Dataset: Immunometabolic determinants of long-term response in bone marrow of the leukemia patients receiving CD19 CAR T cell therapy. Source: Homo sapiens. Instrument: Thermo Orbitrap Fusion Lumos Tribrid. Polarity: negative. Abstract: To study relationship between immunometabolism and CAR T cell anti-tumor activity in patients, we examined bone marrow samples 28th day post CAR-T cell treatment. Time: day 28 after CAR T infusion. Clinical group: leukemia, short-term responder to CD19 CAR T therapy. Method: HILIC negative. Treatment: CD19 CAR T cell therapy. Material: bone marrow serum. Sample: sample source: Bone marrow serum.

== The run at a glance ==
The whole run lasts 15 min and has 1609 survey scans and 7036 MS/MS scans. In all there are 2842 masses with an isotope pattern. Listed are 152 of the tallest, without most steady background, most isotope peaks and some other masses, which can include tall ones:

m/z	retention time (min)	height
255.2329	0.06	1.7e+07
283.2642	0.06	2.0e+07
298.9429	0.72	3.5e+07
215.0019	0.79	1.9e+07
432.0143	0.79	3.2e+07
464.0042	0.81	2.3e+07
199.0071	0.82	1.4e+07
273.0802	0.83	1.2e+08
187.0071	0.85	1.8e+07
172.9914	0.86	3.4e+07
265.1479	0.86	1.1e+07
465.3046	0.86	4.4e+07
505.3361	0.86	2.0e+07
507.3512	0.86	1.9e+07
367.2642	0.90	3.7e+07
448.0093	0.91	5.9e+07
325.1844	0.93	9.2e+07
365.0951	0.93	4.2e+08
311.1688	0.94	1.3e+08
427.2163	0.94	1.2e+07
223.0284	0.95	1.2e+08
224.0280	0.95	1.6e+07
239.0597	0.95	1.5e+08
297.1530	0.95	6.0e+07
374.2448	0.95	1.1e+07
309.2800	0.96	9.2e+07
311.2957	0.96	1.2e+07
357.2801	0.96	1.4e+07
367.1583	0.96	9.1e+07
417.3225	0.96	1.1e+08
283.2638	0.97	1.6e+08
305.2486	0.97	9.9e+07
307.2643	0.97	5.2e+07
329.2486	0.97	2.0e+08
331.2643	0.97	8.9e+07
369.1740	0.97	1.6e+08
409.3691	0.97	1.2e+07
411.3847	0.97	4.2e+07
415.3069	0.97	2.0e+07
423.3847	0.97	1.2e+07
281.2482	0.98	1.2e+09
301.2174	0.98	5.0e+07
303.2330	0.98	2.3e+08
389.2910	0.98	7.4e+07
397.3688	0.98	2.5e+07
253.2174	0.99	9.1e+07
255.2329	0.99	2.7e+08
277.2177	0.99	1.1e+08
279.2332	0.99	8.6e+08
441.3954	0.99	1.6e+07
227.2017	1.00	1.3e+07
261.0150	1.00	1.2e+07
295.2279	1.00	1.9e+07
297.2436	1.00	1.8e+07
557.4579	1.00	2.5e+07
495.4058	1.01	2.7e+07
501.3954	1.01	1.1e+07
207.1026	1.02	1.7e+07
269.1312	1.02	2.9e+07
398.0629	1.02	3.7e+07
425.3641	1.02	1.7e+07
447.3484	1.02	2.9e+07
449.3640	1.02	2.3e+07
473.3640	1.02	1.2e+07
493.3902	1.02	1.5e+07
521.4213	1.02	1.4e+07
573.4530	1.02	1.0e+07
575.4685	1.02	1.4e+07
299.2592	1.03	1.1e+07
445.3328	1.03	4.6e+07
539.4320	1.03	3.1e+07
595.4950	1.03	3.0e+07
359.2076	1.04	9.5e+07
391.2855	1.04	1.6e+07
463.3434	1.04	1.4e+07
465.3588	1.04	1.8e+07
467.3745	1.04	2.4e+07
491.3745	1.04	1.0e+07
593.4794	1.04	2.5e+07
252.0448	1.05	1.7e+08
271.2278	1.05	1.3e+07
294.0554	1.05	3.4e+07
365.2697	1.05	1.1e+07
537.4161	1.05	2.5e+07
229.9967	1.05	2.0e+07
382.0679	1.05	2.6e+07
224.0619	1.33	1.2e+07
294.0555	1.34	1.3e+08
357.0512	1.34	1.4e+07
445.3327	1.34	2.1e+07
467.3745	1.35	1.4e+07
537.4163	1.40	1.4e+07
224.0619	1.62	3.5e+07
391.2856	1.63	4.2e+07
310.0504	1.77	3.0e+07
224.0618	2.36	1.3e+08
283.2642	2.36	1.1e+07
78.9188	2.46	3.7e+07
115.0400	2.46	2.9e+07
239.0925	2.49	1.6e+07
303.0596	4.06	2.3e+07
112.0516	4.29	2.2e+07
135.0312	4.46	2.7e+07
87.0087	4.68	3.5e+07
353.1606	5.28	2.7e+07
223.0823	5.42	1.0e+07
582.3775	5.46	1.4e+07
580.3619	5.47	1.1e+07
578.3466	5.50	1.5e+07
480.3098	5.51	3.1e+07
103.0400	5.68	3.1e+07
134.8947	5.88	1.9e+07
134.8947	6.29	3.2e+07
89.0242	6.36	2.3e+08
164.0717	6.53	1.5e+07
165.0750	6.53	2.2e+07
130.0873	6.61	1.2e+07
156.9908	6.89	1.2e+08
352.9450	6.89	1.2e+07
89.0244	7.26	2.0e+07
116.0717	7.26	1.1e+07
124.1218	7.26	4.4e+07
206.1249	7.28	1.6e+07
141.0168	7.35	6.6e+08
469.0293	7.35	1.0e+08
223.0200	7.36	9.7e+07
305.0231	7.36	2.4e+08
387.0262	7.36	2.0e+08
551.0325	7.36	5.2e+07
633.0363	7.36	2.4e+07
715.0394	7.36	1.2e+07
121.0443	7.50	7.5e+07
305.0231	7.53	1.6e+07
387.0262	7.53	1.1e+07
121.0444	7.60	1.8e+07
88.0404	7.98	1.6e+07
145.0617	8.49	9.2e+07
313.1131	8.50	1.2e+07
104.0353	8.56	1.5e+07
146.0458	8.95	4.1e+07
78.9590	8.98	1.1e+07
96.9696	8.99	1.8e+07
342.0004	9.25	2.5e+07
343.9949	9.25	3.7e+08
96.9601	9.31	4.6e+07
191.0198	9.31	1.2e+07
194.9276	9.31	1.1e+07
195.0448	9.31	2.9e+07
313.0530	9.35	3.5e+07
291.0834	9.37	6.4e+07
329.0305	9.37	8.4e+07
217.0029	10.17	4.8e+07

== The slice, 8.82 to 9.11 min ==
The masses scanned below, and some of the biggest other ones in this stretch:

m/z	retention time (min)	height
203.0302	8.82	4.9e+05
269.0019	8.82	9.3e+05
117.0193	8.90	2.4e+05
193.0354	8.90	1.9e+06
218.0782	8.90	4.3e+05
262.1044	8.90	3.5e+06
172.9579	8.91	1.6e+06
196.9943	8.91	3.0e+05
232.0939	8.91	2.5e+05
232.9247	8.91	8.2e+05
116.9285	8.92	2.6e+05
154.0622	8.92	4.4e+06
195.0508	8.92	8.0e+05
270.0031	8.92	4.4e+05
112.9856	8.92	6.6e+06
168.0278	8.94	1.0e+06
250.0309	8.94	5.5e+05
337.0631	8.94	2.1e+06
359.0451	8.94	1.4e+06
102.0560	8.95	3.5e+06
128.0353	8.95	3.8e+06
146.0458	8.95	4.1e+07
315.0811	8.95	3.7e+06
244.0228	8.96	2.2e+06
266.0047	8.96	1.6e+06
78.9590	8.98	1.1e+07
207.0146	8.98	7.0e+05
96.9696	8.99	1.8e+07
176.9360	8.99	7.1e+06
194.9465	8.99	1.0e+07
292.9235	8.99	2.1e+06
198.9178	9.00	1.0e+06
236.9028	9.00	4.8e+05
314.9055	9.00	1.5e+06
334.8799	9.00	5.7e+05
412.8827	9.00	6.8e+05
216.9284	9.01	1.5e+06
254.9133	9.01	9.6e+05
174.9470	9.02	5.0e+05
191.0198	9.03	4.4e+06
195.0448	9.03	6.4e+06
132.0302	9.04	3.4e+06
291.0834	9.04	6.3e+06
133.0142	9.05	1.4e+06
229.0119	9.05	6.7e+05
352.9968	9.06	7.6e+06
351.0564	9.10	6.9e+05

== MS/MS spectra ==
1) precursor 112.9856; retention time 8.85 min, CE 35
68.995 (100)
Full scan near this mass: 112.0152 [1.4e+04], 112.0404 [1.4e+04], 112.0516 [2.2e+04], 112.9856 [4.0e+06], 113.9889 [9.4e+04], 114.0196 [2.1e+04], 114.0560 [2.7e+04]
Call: Tentatively Trifluoroacetic acid, O=C(O)C(F)(F)F or a related isomer (C2HF3O2, [M-H]-). Class: Carboxylic acids and derivatives.
Annotated peaks:
68.995 CF3-
Chance of each structure for C2HF3O2 [M-H]-:
Trifluoroacetic acid, O=C(O)C(F)(F)F 0.49
none of these 0.51

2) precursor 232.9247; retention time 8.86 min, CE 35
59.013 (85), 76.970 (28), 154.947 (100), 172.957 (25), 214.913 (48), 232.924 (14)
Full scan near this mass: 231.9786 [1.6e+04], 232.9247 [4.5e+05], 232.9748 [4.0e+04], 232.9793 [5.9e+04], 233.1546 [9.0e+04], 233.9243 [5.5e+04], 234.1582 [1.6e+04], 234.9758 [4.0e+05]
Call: Likely inorganic or metal-containing ion.

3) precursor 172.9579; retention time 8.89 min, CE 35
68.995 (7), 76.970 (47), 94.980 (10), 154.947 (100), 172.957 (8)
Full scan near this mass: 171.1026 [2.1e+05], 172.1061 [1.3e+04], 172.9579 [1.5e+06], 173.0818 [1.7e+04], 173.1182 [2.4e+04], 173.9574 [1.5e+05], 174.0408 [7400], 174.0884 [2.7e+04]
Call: Likely inorganic or metal-containing ion.

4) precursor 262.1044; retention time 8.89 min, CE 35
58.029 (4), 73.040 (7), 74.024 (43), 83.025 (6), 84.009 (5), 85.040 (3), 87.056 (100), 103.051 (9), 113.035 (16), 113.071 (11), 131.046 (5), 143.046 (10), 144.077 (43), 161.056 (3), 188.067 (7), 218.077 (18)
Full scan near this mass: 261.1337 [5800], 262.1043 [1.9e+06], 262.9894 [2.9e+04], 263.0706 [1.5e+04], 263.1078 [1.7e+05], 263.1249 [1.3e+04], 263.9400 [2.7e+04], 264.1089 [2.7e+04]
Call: Tentatively Ser-Gly-Thr, CC(O)C(NC(=O)CNC(=O)C(N)CO)C(=O)O or a related isomer (C9H17N3O6, [M-H]-). Class: Polypeptides.
Annotated peaks:
218.077 C7H12N3O5-
188.067 C6H10N3O4-
144.077 C5H10N3O2-
143.046 C5H7N2O3-
131.046 C4H7N2O3-
113.071 C5H9N2O-
113.035 C4H5N2O2-
103.051 C3H7N2O2-
87.056 C3H7N2O-
84.009 C3H2NO2-
83.025 C3H3N2O-
74.024 C2H4NO2-
73.040 C2H5N2O-
58.029 C2H4NO-

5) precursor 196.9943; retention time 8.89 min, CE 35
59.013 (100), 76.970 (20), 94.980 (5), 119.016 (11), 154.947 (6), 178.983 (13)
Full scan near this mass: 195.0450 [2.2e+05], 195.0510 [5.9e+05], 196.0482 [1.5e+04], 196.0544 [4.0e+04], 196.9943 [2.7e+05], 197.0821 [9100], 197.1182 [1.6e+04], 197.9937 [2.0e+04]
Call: Neutral losses: H2O to 178.983. Candidate ion formulas, none certain: C5H9O4S2- 0.65. The first would be C5H10O4S2 as [M-H]-. If C5H9O4S2-: assigned product ions: 178.983 C5H7O3S2-, 154.947 C2H3O4S2-, 119.016 C4H7O2S-, 94.980 CH3O3S-, 76.970 CHO2S-, 59.013 C2H3O2-. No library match.

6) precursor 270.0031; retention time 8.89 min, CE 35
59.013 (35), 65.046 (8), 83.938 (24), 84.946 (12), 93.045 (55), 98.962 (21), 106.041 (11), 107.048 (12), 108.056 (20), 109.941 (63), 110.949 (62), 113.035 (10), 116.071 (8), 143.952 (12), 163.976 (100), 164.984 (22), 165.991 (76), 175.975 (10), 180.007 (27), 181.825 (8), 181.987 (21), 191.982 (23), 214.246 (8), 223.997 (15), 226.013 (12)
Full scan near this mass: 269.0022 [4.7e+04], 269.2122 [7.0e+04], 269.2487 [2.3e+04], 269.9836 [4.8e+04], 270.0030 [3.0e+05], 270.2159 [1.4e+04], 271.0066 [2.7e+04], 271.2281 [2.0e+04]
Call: Neutral losses: CO2 to 226.013, CH2O2 to 223.997. Small ions: 113.035 C4H5N2O2-, 106.041 C5H4N3-, 93.045 C5H5N2-, 59.013 C2H3O2-. No confident formula. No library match.

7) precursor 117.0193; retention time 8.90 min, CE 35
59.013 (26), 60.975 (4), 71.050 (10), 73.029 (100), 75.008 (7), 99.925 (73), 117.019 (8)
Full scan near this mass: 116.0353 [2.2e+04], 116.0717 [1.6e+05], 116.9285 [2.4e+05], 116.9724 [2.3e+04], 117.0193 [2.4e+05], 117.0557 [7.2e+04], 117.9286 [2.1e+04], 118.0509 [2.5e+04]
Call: The ion is C4H5O4-.
Annotated peaks:
117.019 C4H5O4- (precursor)
75.008 C2H3O3-
73.029 C3H5O2-
59.013 C2H3O2-

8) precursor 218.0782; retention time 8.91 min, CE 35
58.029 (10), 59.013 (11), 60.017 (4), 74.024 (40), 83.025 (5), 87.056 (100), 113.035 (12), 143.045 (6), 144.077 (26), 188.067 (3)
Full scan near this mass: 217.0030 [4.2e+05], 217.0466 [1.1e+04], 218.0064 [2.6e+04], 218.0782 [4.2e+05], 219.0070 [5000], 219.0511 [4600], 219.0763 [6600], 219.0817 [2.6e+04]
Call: The ion is C7H12N3O5-. Class: Carboxylic acids and derivatives.
Annotated peaks:
144.077 C5H10N3O2-
143.045 C5H7N2O3-
113.035 C4H5N2O2-
87.056 C3H7N2O-
83.025 C3H3N2O-
74.024 C2H4NO2-
59.013 C2H3O2-
58.029 C2H4NO-

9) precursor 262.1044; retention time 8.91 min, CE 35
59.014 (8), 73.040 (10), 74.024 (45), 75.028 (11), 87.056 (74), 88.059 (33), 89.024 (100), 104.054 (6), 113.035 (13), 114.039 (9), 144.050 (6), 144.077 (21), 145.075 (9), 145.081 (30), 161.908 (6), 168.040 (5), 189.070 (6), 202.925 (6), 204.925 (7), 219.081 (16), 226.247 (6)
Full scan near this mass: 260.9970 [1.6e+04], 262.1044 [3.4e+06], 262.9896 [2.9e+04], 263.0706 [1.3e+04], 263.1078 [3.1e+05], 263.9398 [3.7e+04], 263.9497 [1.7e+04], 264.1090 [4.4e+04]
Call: Tentative composition C9H16N3O6-.
Annotated peaks:
168.040 C6H6N3O3-
144.077 C5H10N3O2-
113.035 C4H5N2O2-
89.024 C3H5O3-
87.056 C3H7N2O-
74.024 C2H4NO2-
73.040 C2H5N2O-
59.014 C2H3O2-

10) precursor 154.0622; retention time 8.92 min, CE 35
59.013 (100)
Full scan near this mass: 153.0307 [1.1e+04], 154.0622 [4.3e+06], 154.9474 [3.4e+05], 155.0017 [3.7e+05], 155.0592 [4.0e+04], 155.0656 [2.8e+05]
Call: The ion is C6H8N3O2-.
Annotated peaks:
59.013 C2H3O2-

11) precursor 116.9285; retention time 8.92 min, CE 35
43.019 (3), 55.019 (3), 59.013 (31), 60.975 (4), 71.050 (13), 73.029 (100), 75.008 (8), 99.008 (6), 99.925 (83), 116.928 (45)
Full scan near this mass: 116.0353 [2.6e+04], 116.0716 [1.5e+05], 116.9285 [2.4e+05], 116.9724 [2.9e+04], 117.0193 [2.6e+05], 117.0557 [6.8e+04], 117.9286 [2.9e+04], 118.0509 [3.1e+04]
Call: Likely inorganic or metal-containing ion. A better scan would help confirm this. The spectrum may be mixed.

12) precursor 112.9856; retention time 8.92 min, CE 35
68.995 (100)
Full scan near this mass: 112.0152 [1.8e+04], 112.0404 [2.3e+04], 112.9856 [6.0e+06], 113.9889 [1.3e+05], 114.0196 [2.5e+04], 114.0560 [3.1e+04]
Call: Tentatively Trifluoroacetic acid, O=C(O)C(F)(F)F or a related isomer (C2HF3O2, [M-H]-). Class: Carboxylic acids and derivatives.
Annotated peaks:
68.995 CF3-
Chance of each structure for C2HF3O2 [M-H]-:
Trifluoroacetic acid, O=C(O)C(F)(F)F 0.49
none of these 0.51

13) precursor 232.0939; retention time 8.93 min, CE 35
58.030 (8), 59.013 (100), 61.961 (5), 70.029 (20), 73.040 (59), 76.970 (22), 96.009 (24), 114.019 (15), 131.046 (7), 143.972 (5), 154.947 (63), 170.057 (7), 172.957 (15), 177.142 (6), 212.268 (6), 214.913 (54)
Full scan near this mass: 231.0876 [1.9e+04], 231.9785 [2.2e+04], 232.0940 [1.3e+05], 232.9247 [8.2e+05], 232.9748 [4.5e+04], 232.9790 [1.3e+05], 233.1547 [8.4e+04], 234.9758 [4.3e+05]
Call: Tentative composition C8H14N3O5-.
Annotated peaks:
170.057 C6H8N3O3-
131.046 C4H7N2O3-
114.019 C4H4NO3-
96.009 C4H2NO2-
73.040 C2H5N2O-
70.029 C3H4NO-
59.013 C2H3O2-
58.030 C2H4NO-
Chance of each structure for C8H15N3O5 [M-H]-:
Thr-Asn, CC(O)C(N)C(=O)NC(CC(N)=O)C(=O)O 0.18
none of these 0.82

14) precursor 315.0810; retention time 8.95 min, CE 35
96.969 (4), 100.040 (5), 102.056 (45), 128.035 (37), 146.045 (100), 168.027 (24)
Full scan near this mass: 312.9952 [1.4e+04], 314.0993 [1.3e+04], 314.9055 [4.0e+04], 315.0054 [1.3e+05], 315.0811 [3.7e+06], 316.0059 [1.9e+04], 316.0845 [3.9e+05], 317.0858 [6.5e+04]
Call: Tentative composition C10H16N2NaO8-. Another ion of the same compound would help confirm this.
Annotated peaks:
168.027 C5H7NNaO4-
146.045 C5H8NO4-
128.035 C5H6NO3-
102.056 C4H8NO2-
100.040 C4H6NO2-

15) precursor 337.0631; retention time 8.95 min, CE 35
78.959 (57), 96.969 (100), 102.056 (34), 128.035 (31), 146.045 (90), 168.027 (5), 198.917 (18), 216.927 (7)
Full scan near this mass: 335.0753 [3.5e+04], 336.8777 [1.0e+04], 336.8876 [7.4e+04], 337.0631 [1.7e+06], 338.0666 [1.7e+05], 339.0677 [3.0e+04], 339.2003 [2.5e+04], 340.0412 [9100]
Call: Small ions: 146.045 C5H8NO4-, 128.035 C5H6NO3-, 102.056 C4H8NO2-. No confident formula. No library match.

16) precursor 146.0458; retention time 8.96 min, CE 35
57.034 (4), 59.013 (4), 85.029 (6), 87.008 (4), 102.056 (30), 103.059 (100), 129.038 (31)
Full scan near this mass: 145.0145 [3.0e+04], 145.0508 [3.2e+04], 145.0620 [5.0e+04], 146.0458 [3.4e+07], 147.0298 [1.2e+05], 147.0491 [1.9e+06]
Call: The ion is C5H8NO4-. Much of the strong signal is not assigned to this ion.

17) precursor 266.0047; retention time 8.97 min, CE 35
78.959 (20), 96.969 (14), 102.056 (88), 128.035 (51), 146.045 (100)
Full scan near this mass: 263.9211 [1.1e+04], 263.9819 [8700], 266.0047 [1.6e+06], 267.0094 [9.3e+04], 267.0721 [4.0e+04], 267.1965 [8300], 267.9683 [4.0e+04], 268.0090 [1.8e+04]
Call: Tentative composition C5H10NNaO8P-. Class: Carboxylic acids and derivatives. Another ion of the same compound would help confirm this.
Annotated peaks:
146.045 C5H8NO4-
128.035 C5H6NO3-
102.056 C4H8NO2-
96.969 H2O4P-
78.959 O3P-

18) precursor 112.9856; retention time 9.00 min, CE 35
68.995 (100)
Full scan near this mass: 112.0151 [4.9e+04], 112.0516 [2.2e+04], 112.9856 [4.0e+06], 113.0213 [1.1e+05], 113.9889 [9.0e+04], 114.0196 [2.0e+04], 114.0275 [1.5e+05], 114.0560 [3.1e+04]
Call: Tentatively Trifluoroacetic acid, O=C(O)C(F)(F)F or a related isomer (C2HF3O2, [M-H]-). Class: Carboxylic acids and derivatives.
Annotated peaks:
68.995 CF3-
Chance of each structure for C2HF3O2 [M-H]-:
Trifluoroacetic acid, O=C(O)C(F)(F)F 0.49
none of these 0.51

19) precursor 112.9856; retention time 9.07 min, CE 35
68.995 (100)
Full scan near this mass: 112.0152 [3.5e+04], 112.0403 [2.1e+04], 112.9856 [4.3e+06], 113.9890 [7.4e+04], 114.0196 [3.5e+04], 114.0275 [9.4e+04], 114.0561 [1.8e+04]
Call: [M-H]- of C2HF3O2, probably Trifluoroacetic acid, O=C(O)C(F)(F)F. Class: Carboxylic acids and derivatives.
Annotated peaks:
68.995 CF3-
Chance of each structure for C2HF3O2 [M-H]-:
Trifluoroacetic acid, O=C(O)C(F)(F)F 0.76
none of these 0.24

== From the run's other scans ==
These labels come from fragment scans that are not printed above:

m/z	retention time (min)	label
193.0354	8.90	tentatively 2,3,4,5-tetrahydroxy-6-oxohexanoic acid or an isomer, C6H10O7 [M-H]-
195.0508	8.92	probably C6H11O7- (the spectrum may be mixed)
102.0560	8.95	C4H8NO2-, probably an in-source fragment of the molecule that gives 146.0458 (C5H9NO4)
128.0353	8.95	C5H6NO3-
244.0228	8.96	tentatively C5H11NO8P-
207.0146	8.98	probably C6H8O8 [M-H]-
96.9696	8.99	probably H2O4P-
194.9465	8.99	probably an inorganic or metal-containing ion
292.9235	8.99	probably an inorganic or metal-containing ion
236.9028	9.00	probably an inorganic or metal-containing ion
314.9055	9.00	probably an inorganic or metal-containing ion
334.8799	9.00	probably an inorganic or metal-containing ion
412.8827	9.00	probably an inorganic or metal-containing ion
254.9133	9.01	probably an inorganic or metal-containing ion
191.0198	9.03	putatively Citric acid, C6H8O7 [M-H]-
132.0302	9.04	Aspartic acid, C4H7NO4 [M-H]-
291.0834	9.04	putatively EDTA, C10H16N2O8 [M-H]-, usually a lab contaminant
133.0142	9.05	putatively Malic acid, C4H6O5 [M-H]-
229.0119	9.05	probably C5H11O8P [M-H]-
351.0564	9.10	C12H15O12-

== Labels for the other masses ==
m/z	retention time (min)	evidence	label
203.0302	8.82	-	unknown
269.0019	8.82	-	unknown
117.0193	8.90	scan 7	C4H5O4-
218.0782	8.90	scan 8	C7H12N3O5-
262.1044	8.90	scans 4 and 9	tentatively Ser-Gly-Thr or an isomer, C9H17N3O6 [M-H]-
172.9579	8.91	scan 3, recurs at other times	probably an inorganic or metal-containing ion (perhaps background, or a peak's tail)
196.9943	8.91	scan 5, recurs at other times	unknown (perhaps background, or a peak's tail)
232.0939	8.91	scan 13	tentatively C8H14N3O5-
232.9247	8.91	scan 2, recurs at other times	probably an inorganic or metal-containing ion (perhaps background, or a peak's tail)
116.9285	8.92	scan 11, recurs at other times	probably an inorganic or metal-containing ion (perhaps background, or a peak's tail)
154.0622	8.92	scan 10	C6H8N3O2-
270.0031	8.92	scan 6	unknown
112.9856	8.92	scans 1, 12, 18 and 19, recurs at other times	likely Trifluoroacetic acid, C2HF3O2 [M-H]-, usually a lab contaminant (perhaps background, or a peak's tail)
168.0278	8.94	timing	probably [M+Na-2H]- of the molecule that gives 146.0458 (C5H9NO4)
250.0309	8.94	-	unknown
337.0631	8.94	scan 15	unknown
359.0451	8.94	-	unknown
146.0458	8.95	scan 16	probably C5H8NO4- (the spectrum may be mixed), which with 168.0278, 315.0811 and 102.0560 fits [M-H]- of C5H9NO4
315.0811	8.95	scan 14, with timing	probably [2M+Na-2H]- of the molecule that gives 146.0458 (C5H9NO4)
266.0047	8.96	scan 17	tentatively C5H10NNaO8P-
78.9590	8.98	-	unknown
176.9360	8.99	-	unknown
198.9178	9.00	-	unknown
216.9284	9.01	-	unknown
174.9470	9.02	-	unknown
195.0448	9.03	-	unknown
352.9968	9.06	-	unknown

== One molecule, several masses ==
- At 8.95 min, 4 masses probably come from one molecule, C5H9NO4: 146.0458 [M-H]-, 168.0278 [M+Na-2H]-, 315.0811 [2M+Na-2H]- and 102.0560 fragment.